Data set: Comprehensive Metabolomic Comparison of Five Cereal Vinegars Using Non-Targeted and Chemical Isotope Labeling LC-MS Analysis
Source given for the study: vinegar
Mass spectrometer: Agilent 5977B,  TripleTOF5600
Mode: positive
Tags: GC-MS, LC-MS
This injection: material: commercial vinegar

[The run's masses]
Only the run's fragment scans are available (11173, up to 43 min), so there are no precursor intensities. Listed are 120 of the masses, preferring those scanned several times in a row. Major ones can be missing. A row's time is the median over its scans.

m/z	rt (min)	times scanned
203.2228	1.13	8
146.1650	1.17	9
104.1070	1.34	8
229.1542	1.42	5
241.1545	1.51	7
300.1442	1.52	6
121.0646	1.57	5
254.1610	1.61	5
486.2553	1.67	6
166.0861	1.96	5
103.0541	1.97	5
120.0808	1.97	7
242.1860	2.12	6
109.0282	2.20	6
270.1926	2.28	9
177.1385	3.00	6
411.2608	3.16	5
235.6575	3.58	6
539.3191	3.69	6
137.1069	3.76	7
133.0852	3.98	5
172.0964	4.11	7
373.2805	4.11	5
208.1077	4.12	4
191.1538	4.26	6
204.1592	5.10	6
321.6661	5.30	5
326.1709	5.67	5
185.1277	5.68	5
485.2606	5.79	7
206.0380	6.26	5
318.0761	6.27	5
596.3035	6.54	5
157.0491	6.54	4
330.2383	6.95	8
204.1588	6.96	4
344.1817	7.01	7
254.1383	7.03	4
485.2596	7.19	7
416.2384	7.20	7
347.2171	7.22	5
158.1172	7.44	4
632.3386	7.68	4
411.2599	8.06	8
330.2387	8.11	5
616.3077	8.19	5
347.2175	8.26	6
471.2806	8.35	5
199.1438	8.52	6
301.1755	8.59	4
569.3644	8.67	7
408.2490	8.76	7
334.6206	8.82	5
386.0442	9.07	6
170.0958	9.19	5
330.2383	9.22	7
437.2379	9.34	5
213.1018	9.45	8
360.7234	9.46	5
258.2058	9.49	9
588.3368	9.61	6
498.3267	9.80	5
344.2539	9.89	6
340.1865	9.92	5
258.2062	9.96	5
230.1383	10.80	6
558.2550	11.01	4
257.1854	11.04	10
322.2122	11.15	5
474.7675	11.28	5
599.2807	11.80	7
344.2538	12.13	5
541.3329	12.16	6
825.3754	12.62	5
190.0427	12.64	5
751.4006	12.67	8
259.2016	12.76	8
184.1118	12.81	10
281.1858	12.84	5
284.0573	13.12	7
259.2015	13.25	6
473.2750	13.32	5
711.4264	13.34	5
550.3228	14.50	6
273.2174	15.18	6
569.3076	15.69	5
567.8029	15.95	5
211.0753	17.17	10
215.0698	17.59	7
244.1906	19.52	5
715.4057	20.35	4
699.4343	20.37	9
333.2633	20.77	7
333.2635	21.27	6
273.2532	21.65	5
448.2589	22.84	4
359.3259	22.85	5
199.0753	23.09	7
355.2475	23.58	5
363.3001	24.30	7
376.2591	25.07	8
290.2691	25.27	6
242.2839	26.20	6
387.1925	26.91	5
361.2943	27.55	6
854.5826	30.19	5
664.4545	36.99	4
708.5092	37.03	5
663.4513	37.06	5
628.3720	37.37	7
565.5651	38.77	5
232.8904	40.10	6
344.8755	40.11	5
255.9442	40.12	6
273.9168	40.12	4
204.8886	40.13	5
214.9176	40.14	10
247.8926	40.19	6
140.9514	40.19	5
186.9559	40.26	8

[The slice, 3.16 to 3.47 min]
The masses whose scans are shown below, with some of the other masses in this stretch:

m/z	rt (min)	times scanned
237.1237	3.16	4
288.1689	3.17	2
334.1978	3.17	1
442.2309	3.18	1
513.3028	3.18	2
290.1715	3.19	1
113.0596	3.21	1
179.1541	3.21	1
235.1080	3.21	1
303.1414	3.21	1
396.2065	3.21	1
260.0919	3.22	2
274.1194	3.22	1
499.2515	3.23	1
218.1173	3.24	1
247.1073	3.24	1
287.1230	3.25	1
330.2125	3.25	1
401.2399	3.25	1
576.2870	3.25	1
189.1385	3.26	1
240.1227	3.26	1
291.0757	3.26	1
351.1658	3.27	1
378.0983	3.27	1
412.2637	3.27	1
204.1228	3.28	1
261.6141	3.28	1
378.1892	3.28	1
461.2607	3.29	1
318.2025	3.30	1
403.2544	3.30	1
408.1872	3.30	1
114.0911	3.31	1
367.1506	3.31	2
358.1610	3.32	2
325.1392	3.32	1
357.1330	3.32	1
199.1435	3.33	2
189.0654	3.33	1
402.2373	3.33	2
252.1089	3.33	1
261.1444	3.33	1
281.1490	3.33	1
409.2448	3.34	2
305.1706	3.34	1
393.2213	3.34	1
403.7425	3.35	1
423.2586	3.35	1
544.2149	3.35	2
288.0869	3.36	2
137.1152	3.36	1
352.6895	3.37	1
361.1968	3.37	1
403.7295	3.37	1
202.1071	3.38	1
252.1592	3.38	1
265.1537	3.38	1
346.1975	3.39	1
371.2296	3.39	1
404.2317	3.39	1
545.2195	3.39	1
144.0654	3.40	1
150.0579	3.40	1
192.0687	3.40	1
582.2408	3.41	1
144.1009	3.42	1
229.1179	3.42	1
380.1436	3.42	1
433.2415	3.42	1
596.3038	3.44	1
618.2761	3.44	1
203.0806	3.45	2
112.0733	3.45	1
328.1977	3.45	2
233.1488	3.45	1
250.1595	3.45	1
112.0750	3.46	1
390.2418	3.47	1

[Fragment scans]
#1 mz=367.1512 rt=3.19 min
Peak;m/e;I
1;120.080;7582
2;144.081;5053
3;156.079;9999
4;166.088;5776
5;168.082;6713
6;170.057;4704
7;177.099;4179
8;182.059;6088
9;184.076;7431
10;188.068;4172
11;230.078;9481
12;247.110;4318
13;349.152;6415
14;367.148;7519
Candidate ion formulas, none certain: C17H23N2O7+ 0.12. Low-mass fragments fit 166.088 C9H12NO2+, 144.081 C10H10N+, 120.080 C8H10N+.

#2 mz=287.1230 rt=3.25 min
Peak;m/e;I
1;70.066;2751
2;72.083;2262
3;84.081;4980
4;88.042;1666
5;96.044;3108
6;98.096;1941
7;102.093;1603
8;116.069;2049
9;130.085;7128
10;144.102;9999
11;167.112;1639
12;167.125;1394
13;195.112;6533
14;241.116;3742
Ion formula C12H19N2O6+; adduct and structure open. Confidence 0.96. Class: Carboxylic acids and derivatives.
Fragment ions: 195.112 = C10H15N2O2+ loss of C2H4O4; 144.102 = C7H14NO2+; 130.085 = C6H12NO2+; 98.096 = C6H12N+; 96.044 = C5H6NO+; 84.081 = C5H10N+; 70.066 = C4H8N+

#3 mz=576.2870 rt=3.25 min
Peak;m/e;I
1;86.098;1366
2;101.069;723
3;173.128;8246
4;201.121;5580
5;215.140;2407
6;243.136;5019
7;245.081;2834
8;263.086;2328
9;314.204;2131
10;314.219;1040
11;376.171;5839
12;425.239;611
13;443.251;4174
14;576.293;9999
Ion C24H42N5O11+, likely [M+H]+ of C24H41N5O11; structure open. Confidence 0.95.
Fragment ions: 576.293 = C24H42N5O11+ precursor; 376.171 = C15H26N3O8+; 314.219 = C14H28N5O3+; 314.204 = C10H28N5O6+; 243.136 = C11H19N2O4+; 215.140 = C10H19N2O3+; 173.128 = C8H17N2O2+; 86.098 = C5H12N+

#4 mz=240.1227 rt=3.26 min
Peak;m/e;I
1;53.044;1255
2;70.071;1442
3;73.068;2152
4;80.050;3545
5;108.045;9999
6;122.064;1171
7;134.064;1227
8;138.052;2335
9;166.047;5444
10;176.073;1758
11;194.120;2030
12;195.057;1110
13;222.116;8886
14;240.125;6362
Ion C12H18NO4+, likely [M+H]+ of C12H17NO4; structure open.

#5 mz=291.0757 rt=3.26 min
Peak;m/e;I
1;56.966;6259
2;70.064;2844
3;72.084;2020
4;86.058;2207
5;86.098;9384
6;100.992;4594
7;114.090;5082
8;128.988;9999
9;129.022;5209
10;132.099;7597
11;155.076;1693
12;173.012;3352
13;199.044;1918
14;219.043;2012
Neutral losses: C6H10O5 to 129.022. Low-mass fragments fit 86.098 C5H12N+.

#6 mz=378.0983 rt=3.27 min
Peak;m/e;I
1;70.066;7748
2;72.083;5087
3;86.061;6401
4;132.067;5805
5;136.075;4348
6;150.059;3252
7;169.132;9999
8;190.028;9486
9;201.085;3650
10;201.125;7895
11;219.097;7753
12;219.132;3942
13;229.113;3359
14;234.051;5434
Low-mass fragments fit 86.061 C4H8NO+, 70.066 C4H8N+.

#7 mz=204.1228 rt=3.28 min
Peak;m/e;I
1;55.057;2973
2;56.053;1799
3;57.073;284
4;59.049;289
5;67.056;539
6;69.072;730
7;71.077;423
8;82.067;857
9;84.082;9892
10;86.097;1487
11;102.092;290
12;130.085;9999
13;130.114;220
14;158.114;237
Ion formula C9H18NO4+; adduct and structure open. Confidence 0.99. Class: Carboxylic acids and derivatives.
Fragment ions: 130.085 = C6H12NO2+ loss of C3H6O2; 86.097 = C5H12N+; 84.082 = C5H10N+

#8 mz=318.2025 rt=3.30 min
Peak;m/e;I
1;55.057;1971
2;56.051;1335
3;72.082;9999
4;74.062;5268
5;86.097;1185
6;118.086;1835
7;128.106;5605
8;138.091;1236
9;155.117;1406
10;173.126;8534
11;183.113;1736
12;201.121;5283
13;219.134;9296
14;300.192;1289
Ion C14H28N3O5+, likely [M+H]+ of C14H27N3O5; structure open. Confidence 0.99.
Fragment ions: 300.192 = C14H26N3O4+ loss of H2O; 219.134 = C9H19N2O4+ loss of C5H9NO; 183.113 = C9H15N2O2+; 138.091 = C8H12NO+; 128.106 = C7H14NO+; 118.086 = C5H12NO2+; 86.097 = C5H12N+; 72.082 = C4H10N+
Ranked candidates for C14H27N3O5 [M+H]+: 49% Val-Thr-Val, CC(C)C(N)C(=O)NC(C(=O)NC(C(=O)O)C(C)C)C(C)O; 51% none of these

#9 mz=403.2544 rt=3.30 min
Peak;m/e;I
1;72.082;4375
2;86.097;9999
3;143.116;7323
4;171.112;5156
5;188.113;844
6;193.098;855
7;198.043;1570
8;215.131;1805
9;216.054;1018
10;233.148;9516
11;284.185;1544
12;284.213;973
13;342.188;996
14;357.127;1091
Ion formula probably C18H35N4O6+.

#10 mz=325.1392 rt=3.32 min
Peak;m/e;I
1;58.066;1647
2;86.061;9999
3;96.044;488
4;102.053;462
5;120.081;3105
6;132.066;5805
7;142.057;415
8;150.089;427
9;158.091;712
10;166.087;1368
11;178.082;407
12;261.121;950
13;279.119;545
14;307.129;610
Ion C15H21N2O6+, likely [M+H]+ of C15H20N2O6; structure open. Confidence 0.97. Class: Carboxylic acids and derivatives.
Fragment ions: 307.129 = C15H19N2O5+ loss of H2O; 166.087 = C9H12NO2+; 132.066 = C5H10NO3+; 120.081 = C8H10N+; 96.044 = C5H6NO+; 86.061 = C4H8NO+; 58.066 = C3H8N+

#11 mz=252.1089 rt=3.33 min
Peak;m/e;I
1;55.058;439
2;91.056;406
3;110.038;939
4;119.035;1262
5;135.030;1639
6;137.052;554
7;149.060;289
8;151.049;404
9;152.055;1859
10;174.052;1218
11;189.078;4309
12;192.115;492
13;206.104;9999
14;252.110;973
Ion C10H14N5O3+, likely [M+H]+ of C10H13N5O3; structure open. Confidence 0.97. Class: Carboxylic acids and derivatives.
Fragment ions: 252.110 = C10H14N5O3+ precursor; 206.104 = C9H12N5O+ loss of CH2O2; 189.078 = C9H9N4O+ loss of CH5NO2; 135.030 = C5H3N4O+; 119.035 = C5H3N4+

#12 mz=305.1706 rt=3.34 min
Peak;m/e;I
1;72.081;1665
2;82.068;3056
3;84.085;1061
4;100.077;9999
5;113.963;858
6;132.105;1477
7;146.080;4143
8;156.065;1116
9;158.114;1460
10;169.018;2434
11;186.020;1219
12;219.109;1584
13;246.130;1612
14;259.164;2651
Low-mass fragments fit 100.077 C5H10NO+, 72.081 C4H10N+.

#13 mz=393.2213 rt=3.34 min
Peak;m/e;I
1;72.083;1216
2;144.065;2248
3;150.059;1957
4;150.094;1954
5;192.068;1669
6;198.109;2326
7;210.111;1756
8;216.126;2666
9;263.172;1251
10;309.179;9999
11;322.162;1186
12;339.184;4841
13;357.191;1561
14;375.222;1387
Low-mass fragments fit 144.065 C6H10NO3+.

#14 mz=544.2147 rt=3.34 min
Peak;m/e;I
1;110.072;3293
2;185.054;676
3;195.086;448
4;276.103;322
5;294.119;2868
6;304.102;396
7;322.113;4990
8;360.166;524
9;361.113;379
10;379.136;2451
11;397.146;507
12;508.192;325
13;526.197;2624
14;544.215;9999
Ion C24H30N7O8+, likely [M+H]+ of C24H29N7O8; structure open. Confidence 0.86. Class: Polypeptides.
Fragment ions: 544.215 = C24H30N7O8+ precursor; 508.192 = C24H26N7O6+ loss of 2 H2O; 397.146 = C15H21N6O7+; 379.136 = C15H19N6O6+; 276.103 = C18H14NO2+; 195.086 = C7H15O6+; 110.072 = C5H8N3+

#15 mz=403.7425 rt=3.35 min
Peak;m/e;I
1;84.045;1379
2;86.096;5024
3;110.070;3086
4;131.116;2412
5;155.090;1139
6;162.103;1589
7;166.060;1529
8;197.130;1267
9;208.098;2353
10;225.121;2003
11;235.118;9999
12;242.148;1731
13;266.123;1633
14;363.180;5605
Low-mass fragments fit 86.096 C5H12N+, 84.045 C4H6NO+.

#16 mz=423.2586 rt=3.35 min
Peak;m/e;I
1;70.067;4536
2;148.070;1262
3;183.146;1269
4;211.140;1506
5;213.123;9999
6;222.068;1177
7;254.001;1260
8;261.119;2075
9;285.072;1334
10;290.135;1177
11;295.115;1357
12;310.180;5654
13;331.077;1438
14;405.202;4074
Ion formula probably C21H35N4O5+. Confidence 0.59.
Fragment ions: 310.180 = C20H24NO2+; 295.115 = C13H17N3O5+•; 261.119 = C9H17N4O5+; 222.068 = C15H10O2+•; 213.123 = C10H17N2O3+; 211.140 = C6H19N4O4+
Ranked candidates for C21H34N4O5 [M+H]+: 8% CCC(C)C(N)C(=O)N1CCCC1C(=O)N1CCCC1C(=O)N1CCCC1C(=O)O (in silico); 3% CC(C)CC(N)C(=O)N1CCCC1C(=O)N1CCCC1C(=O)N1CCCC1C(=O)O (in silico); 89% none of these

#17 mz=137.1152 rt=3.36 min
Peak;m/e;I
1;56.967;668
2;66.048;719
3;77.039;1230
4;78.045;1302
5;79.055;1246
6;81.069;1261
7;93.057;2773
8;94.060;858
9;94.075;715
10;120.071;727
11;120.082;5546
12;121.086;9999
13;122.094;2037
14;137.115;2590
Unassigned.

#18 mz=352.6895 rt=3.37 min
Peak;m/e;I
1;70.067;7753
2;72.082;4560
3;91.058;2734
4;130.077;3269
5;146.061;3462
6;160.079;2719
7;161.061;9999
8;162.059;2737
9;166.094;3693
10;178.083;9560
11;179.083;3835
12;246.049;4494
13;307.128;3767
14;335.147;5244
Low-mass fragments fit 72.082 C4H10N+.

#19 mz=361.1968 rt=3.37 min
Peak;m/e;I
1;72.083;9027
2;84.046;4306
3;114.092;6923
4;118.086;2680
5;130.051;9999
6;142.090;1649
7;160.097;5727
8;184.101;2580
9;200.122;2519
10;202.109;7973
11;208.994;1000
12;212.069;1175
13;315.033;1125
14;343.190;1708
Low-mass fragments fit 130.051 C5H8NO3+, 118.086 C5H12NO2+.

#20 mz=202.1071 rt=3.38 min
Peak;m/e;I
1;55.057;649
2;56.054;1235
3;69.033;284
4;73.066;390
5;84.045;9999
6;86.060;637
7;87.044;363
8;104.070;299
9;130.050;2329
Ion C9H16NO4+, likely [M+H]+ of C9H15NO4; structure open. Confidence 0.83. Class: Carboxylic acids and derivatives.
Fragment ions: 130.050 = C5H8NO3+ loss of C4H8O; 86.060 = C4H8NO+; 84.045 = C4H6NO+

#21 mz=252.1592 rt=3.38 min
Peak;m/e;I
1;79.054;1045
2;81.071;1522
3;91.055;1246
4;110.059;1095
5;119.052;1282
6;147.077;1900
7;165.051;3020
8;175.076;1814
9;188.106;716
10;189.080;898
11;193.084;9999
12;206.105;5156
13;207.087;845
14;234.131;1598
Low-mass fragments fit 91.055 C7H7+, 81.071 C6H9+, 79.054 C6H7+.

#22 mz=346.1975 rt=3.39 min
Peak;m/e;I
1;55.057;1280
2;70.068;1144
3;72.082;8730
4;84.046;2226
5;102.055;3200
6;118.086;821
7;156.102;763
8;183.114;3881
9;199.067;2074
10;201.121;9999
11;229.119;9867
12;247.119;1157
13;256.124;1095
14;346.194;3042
Ion formula C15H28N3O6+; adduct and structure open. Confidence 1.00.
Fragment ions: 346.194 = C15H28N3O6+ precursor; 247.119 = C11H19O6+ loss of C4H9N3; 229.119 = C10H17N2O4+; 183.114 = C9H15N2O2+; 156.102 = C8H14NO2+; 118.086 = C5H12NO2+; 102.055 = C4H8NO2+; 72.082 = C4H10N+

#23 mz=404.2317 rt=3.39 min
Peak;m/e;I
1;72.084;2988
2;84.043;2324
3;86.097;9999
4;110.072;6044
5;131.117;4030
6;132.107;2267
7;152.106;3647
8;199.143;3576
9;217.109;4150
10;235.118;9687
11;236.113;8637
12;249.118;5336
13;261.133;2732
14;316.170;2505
Low-mass fragments fit 86.097 C5H12N+.

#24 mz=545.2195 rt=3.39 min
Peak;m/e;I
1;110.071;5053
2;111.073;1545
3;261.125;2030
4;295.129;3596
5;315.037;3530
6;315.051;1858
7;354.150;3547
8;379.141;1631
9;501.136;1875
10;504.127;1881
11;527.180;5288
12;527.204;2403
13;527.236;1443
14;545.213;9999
Ion formula probably C24H30N7O8+. The selected precursor is its M+1 isotope peak. Confidence 0.80.

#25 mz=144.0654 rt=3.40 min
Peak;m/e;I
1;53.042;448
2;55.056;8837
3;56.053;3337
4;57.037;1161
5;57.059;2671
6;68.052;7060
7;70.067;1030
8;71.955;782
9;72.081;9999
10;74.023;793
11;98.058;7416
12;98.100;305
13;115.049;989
Ion formula C6H10NO3+; adduct and structure open. Possibly formed in the source.

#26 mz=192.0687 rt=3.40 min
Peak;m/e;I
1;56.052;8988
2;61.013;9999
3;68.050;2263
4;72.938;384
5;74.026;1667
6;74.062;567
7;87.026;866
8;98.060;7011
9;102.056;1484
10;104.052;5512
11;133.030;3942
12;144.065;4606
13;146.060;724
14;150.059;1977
Ion formula C7H14NO3S+; adduct and structure open. Much of the strong signal is not assigned to this ion.

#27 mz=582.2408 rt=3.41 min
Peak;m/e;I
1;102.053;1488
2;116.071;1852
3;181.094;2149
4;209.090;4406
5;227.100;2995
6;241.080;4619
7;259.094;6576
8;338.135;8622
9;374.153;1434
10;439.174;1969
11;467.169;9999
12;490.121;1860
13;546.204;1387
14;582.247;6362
Low-mass fragments fit 116.071 C5H10NO2+.

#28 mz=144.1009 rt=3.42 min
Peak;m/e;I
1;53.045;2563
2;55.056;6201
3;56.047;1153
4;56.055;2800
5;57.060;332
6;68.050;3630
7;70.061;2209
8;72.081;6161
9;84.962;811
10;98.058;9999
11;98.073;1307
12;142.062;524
Ion formula C7H14NO2+; adduct and structure open. Possibly formed in the source. Much of the strong signal is not assigned to this ion.

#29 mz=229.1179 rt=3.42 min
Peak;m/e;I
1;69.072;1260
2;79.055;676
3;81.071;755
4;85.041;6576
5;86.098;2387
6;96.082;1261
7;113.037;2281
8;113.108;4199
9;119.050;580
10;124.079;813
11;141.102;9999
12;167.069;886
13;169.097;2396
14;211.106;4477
Ion C10H17N2O4+, likely [M+H]+ of C10H16N2O4; structure open. Confidence 0.96. Class: Carboxylic acids and derivatives.
Fragment ions: 169.097 = C8H13N2O2+ loss of C2H4O2; 141.102 = C7H13N2O+ loss of C3H4O3; 119.050 = C8H7O+; 113.108 = C6H13N2+; 96.082 = C6H10N+; 85.041 = C3H5N2O+; 81.071 = C6H9+; 79.055 = C6H7+
Ranked candidates for C10H16N2O4 [M+H]+: 10% 2-(5-butan-2-yl-3,6-dioxopiperazin-2-yl)acetic acid, CCC(C)C1NC(=O)C(CC(=O)O)NC1=O (in silico); 9% CC(C)CC1NC(=O)C(CC(=O)O)NC1=O; 81% none of these

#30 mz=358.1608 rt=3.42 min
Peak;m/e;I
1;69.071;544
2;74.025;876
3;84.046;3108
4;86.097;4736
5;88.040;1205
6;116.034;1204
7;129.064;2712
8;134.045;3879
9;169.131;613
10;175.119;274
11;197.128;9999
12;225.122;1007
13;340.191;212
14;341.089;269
Ion C15H24N3O7+, likely [M+H]+ of C15H23N3O7; structure open. Confidence 0.90.
Fragment ions: 197.128 = C10H17N2O2+; 134.045 = C4H8NO4+; 116.034 = C4H6NO3+; 88.040 = C3H6NO2+; 86.097 = C5H12N+; 84.046 = C4H6NO+; 69.071 = C5H9+
Ranked candidates: 16% CC(C)CC(NC(=O)C1CCC(=O)N1)C(=O)NC(CC(=O)O)C(=O)O as [M+H]+ (in silico); 4% Glu-Leu-Asp, CC(C)CC(NC(=O)C(N)CCC(=O)O)C(=O)NC(CC(=O)O)C(=O)O as [M+H-H2O]+; 80% none of these

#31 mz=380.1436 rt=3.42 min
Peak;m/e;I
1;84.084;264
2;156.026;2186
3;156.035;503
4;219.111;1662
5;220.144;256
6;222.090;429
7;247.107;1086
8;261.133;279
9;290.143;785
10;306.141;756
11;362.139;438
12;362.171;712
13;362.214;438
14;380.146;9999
Ion C15H23N3NaO7+, likely [M+Na]+ of C15H23N3O7; structure open. Another ion of the same compound would help confirm this. Confidence 0.86.
Fragment ions: 380.146 = C15H23N3NaO7+ precursor; 306.141 = C13H21N3NaO4+ loss of C2H2O3; 219.111 = C10H16N2NaO2+

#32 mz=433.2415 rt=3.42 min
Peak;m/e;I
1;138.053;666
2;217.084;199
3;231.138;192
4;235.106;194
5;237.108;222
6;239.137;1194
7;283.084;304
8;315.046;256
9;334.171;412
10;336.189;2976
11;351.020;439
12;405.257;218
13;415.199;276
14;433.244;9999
Ion formula probably C20H34N4NaO5+. Confidence 0.58.
Fragment ions: 433.244 = C20H34N4NaO5+ precursor; 336.189 = C15H27N3NaO4+ loss of C5H7NO; 239.137 = C10H20N2NaO3+; 235.106 = C10H16N2NaO3+; 231.138 = C15H19O2+; 217.084 = C11H14NaO3+; 138.053 = C5H9NNaO2+
Ranked candidates for C20H34N4O5 [M+Na]+: 13% CC(C)C(N)C(=O)NC(C(=O)N1CCCC1C(=O)N1CCCC1C(=O)O)C(C)C; 9% Pro-Val-Val-Pro, CC(C)C(NC(=O)C1CCCN1)C(=O)NC(C(=O)N1CCCC1C(=O)O)C(C)C; 78% none of these

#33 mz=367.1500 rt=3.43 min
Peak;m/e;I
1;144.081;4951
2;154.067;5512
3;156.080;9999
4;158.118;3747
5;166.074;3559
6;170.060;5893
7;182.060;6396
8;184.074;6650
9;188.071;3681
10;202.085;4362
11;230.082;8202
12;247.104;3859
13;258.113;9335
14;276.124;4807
Low-mass fragments fit 144.081 C10H10N+.

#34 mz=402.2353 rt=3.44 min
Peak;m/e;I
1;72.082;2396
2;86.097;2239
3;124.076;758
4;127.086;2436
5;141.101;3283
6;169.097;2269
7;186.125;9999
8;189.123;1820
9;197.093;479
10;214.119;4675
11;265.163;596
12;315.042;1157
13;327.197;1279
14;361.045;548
Ion formula probably C17H32N5O6+. Confidence 0.51.
Fragment ions: 214.119 = C9H16N3O3+; 197.093 = C9H13N2O3+; 189.123 = C8H17N2O3+; 186.125 = C8H16N3O2+; 169.097 = C8H13N2O2+; 124.076 = C7H10NO+; 86.097 = C5H12N+

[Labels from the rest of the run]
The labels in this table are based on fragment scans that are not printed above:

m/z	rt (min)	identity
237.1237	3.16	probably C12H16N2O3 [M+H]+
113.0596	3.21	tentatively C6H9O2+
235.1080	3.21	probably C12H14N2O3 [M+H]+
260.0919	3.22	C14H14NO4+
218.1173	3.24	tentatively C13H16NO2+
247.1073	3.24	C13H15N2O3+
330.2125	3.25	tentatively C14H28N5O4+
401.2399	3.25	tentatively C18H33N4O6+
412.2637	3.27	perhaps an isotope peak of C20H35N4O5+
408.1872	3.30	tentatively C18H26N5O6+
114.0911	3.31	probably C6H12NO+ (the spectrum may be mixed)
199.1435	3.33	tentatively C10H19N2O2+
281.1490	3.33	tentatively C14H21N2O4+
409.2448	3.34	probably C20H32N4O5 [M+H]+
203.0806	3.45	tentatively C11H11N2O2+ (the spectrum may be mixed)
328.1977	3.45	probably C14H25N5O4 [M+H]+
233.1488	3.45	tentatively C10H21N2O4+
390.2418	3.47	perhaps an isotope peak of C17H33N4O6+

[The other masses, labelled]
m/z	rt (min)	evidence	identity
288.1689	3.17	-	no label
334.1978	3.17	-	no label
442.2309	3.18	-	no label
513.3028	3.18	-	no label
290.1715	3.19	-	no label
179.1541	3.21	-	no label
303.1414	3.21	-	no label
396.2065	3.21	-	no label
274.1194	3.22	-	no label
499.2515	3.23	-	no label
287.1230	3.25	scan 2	C12H19N2O6+
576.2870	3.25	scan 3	probably C24H41N5O11 [M+H]+
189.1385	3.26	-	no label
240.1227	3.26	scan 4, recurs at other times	probably C12H17NO4 [M+H]+ (perhaps background, or a peak's tail)
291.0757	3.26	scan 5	no label
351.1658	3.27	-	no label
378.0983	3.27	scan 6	no label
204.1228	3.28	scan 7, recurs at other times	C9H18NO4+ (perhaps background, or a peak's tail)
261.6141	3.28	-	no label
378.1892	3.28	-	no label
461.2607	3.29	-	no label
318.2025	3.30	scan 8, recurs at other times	probably C14H27N3O5 [M+H]+ (perhaps background, or a peak's tail)
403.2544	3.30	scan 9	tentatively C18H35N4O6+
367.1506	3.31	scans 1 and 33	no label
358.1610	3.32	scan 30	probably C15H23N3O7 [M+H]+
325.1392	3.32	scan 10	probably C15H20N2O6 [M+H]+
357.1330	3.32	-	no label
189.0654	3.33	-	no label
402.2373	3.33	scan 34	tentatively C17H32N5O6+
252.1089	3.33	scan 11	probably C10H13N5O3 [M+H]+
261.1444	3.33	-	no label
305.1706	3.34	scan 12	no label
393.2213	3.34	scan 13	no label
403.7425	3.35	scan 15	no label
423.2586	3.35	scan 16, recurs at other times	tentatively C21H35N4O5+ (perhaps background, or a peak's tail)
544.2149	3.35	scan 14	probably C24H29N7O8 [M+H]+
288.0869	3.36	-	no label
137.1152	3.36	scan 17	no label
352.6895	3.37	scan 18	no label
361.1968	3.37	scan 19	no label
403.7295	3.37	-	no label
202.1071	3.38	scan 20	probably C9H15NO4 [M+H]+
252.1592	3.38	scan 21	no label
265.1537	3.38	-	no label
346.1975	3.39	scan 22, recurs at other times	C15H28N3O6+ (perhaps background, or a peak's tail)
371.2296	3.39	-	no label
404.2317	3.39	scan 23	no label
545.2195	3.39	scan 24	perhaps an isotope peak of C24H30N7O8+
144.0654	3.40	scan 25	probably C6H10NO3+
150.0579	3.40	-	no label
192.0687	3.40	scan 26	probably C7H14NO3S+ (the spectrum may be mixed)
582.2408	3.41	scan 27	no label
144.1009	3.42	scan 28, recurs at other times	probably C7H14NO2+ (the spectrum may be mixed) (perhaps background, or a peak's tail)
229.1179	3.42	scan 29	probably C10H16N2O4 [M+H]+
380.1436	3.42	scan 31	probably C15H23N3O7 [M+Na]+
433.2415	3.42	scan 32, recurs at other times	tentatively C20H34N4NaO5+ (perhaps background, or a peak's tail)
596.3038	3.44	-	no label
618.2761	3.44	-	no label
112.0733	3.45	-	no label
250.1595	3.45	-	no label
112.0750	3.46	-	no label